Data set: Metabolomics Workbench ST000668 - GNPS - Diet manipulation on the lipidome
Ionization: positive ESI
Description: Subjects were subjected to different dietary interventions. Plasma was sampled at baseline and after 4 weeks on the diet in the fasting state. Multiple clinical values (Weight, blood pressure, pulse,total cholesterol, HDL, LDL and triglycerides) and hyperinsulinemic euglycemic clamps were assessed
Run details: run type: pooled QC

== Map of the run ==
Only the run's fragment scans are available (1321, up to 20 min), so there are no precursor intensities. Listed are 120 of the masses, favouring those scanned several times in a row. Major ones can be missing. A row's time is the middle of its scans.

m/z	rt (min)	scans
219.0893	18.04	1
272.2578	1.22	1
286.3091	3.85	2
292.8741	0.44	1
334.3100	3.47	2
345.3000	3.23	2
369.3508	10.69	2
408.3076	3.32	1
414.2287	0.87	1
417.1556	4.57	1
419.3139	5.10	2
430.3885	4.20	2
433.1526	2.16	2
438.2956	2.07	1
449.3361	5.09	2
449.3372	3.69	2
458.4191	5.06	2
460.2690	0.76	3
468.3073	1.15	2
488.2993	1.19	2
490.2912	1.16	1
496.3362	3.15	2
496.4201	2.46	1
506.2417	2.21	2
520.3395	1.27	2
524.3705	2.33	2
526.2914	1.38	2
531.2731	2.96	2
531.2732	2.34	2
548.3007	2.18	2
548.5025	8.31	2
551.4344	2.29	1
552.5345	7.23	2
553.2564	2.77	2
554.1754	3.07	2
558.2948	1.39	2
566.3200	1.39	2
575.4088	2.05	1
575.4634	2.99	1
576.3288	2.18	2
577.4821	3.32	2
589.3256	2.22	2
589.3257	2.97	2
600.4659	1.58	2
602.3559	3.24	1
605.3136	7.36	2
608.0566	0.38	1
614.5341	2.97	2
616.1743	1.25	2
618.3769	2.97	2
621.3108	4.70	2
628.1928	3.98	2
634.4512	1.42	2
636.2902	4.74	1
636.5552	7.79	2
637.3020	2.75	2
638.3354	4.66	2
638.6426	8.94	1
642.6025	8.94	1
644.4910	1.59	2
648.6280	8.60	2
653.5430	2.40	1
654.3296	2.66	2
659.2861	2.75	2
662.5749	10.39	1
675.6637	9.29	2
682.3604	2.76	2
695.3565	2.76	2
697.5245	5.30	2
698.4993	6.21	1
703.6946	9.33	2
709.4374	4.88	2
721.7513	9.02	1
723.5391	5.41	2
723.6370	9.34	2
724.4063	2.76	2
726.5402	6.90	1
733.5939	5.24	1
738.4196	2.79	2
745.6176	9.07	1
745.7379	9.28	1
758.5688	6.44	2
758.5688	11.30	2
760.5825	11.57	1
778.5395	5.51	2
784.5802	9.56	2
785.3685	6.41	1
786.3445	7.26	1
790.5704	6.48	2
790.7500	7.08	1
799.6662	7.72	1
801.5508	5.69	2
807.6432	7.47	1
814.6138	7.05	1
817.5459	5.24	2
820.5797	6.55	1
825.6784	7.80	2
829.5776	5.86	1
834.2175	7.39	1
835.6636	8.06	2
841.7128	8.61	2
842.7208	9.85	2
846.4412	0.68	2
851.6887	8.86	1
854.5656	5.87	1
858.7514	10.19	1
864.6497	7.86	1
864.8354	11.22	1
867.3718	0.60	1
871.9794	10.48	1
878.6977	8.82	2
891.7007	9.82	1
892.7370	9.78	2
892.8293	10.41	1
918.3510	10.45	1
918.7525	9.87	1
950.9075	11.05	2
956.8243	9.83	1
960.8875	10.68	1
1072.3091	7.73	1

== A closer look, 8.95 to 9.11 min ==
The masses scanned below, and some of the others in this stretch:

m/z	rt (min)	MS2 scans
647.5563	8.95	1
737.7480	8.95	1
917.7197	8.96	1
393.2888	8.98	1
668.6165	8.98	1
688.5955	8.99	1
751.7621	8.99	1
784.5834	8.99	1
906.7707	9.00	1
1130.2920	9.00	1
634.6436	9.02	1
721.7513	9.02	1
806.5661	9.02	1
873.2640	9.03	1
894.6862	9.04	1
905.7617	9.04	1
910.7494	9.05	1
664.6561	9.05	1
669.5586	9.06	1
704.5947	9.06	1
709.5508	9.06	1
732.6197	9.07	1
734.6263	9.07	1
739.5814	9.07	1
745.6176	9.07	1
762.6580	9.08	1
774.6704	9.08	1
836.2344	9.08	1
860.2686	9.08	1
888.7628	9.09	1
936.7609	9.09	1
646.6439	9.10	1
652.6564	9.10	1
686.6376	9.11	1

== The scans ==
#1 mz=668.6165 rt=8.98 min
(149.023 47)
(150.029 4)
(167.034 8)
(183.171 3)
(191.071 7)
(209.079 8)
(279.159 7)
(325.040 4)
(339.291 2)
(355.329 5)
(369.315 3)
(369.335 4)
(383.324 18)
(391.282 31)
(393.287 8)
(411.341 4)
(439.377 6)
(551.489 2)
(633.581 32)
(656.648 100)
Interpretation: Best ion formula, uncertain: C41H82NO5+. Much of the strong signal is not assigned to this ion.

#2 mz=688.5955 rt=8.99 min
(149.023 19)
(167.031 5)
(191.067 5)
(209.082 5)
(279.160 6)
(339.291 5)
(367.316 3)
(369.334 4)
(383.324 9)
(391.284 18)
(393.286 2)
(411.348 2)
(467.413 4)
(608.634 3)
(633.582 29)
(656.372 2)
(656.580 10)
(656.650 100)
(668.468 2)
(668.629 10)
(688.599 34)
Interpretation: Reads as inorganic or metal-containing ion.

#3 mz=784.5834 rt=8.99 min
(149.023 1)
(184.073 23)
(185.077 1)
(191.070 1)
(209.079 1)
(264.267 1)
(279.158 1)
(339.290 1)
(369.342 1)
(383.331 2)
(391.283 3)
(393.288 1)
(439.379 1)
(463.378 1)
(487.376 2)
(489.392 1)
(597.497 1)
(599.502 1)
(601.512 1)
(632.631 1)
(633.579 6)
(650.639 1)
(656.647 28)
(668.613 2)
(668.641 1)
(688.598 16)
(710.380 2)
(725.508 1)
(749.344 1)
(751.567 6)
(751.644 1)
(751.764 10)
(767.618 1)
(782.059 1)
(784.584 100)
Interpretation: Best ion formula, uncertain: C44H83NO8P+.

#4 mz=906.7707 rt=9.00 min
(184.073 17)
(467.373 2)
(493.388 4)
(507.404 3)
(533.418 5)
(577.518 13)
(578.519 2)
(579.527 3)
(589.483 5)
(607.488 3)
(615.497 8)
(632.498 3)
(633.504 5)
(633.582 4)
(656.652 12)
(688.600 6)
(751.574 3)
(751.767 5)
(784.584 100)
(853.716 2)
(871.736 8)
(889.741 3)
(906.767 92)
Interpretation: Best ion formula, uncertain: C55H104NO8+. This scan alone may not settle the call.

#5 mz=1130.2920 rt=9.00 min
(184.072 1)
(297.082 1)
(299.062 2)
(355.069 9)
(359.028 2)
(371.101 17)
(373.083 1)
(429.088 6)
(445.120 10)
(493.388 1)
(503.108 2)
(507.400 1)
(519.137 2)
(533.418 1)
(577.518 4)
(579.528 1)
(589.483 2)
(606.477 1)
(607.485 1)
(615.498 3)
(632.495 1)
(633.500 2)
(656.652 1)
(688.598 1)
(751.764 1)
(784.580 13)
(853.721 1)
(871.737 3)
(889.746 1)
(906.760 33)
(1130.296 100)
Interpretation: Reads as siloxane background ion. This scan alone may not settle the call.

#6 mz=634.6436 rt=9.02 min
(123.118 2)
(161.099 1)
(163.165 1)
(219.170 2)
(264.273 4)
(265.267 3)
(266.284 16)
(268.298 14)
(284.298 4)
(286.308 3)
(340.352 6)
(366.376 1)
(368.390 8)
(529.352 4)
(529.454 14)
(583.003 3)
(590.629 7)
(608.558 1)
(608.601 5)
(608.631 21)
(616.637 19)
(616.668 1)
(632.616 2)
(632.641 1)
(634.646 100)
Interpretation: Best ion formula, uncertain: C42H82NO2+. The selected precursor is its M+2 isotope peak.

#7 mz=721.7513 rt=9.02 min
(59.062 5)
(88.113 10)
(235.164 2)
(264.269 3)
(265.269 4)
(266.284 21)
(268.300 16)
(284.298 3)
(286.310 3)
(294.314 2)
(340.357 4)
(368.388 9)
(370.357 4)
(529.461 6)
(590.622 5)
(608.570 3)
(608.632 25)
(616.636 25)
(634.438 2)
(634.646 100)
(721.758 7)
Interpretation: Fragments with one fitting formula: 88.113 C5H14N+. Tentative formulas, best first: C47H97N2O2+ 0.24. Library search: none.

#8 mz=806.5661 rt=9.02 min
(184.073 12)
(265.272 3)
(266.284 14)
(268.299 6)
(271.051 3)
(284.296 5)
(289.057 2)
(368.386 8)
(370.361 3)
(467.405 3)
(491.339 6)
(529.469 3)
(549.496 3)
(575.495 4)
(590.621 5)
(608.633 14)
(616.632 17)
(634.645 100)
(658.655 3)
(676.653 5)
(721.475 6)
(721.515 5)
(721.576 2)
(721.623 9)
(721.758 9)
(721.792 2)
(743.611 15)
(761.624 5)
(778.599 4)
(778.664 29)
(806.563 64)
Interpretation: Best ion formula, uncertain: C44H82NNaO8P+. This ion alone may not settle the call. Much of the strong signal is not assigned to this ion.

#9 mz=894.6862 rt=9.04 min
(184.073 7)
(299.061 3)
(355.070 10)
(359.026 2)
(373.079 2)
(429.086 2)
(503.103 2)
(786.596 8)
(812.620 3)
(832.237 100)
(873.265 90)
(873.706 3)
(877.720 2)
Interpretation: Best ion formula, uncertain: C52H97NO8P+. This scan alone may not settle the call.

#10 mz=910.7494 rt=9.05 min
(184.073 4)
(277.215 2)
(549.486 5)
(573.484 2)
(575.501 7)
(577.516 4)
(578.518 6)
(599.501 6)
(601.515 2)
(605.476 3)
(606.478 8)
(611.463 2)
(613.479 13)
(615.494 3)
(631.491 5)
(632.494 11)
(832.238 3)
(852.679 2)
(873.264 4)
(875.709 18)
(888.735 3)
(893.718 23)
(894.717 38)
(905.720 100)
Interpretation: Ion formula C57H100NO7+; adduct and structure open. This scan alone may not settle the call.

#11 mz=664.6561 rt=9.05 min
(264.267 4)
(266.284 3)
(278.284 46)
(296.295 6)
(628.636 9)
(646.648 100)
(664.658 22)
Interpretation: Ion C43H86NO3+, likely [M+H]+ of C43H85NO3; structure open.
Annotated peaks: 264.267 C18H34N+; 278.284 C19H36N+; 296.295 C19H38NO+; 628.636 C43H82NO+; 646.648 C43H84NO2+; 664.658 C43H86NO3+ (precursor)

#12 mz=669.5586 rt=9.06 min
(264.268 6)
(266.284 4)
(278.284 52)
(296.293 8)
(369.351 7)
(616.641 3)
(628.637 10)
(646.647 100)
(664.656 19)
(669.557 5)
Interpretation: Best ion formula, uncertain: C47H73O2+. This scan alone may not settle the call. Much of the strong signal is not assigned to this ion.

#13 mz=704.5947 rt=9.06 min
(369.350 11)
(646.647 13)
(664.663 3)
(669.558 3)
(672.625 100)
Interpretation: Ion formula C47H78NO3+; adduct and structure open. This scan alone may not settle the call. Much of the strong signal is not assigned to this ion.

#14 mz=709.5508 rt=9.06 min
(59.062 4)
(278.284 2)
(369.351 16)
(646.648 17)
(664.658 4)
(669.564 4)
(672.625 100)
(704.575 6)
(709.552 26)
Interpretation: Ion formula C47H74NaO3+; adduct and structure open. This ion alone may not settle the call. Much of the strong signal is not assigned to this ion.

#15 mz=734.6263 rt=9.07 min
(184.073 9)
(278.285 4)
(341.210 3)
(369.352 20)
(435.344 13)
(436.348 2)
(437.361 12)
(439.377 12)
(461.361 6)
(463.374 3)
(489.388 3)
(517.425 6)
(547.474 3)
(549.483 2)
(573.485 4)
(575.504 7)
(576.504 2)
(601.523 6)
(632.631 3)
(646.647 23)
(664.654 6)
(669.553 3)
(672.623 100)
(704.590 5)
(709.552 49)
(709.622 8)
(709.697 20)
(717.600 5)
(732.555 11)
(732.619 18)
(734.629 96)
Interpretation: Best ion formula, uncertain: C45H84NO6+.

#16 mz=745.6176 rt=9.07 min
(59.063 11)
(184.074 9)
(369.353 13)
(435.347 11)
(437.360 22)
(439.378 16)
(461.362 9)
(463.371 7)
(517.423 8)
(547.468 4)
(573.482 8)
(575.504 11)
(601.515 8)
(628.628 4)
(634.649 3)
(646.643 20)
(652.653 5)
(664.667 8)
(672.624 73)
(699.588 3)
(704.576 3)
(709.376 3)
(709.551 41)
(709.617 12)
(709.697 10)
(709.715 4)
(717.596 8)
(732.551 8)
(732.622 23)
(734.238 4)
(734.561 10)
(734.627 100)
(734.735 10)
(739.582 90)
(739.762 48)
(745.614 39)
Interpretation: Best ion formula, uncertain: C42H86N2O6P+. This scan alone may not settle the call. Much of the strong signal is not assigned to this ion.

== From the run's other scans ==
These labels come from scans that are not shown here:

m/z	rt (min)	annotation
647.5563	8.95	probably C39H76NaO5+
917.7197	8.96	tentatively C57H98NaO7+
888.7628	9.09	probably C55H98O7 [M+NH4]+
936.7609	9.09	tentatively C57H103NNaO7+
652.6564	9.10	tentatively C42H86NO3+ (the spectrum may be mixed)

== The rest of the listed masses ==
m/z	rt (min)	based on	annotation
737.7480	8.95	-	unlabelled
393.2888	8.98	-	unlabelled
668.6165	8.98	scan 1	tentatively C41H82NO5+ (the spectrum may be mixed)
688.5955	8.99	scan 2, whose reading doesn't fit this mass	unlabelled
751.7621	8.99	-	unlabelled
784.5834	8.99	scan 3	tentatively C44H83NO8P+
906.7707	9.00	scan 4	tentatively C55H104NO8+
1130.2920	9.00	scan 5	probably a siloxane background ion
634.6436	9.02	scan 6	perhaps an isotope peak of C42H82NO2+
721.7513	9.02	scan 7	unlabelled
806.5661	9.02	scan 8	tentatively C44H82NNaO8P+ (the spectrum may be mixed)
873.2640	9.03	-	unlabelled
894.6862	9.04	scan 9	tentatively C52H97NO8P+
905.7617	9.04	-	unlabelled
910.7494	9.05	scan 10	probably C57H100NO7+
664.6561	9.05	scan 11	probably C43H85NO3 [M+H]+
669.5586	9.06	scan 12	tentatively C47H73O2+ (the spectrum may be mixed)
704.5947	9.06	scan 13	probably C47H78NO3+ (the spectrum may be mixed)
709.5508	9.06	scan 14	probably C47H74NaO3+ (the spectrum may be mixed)
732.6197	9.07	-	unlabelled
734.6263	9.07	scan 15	tentatively C45H84NO6+
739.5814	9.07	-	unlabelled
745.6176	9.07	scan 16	tentatively C42H86N2O6P+ (the spectrum may be mixed)
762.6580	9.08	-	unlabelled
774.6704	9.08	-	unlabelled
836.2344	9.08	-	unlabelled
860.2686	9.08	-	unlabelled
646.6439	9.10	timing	probably [M+H-H2O]+ of the molecule that gives 664.6561 (C43H85NO3)
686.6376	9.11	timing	probably [M+Na]+ of the molecule that gives 664.6561 (C43H85NO3)

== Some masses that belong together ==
- At 9.05 min, 3 masses probably come from one molecule, C43H85NO3: 664.6561 [M+H]+, 686.6376 [M+Na]+ and 646.6439 [M+H-H2O]+.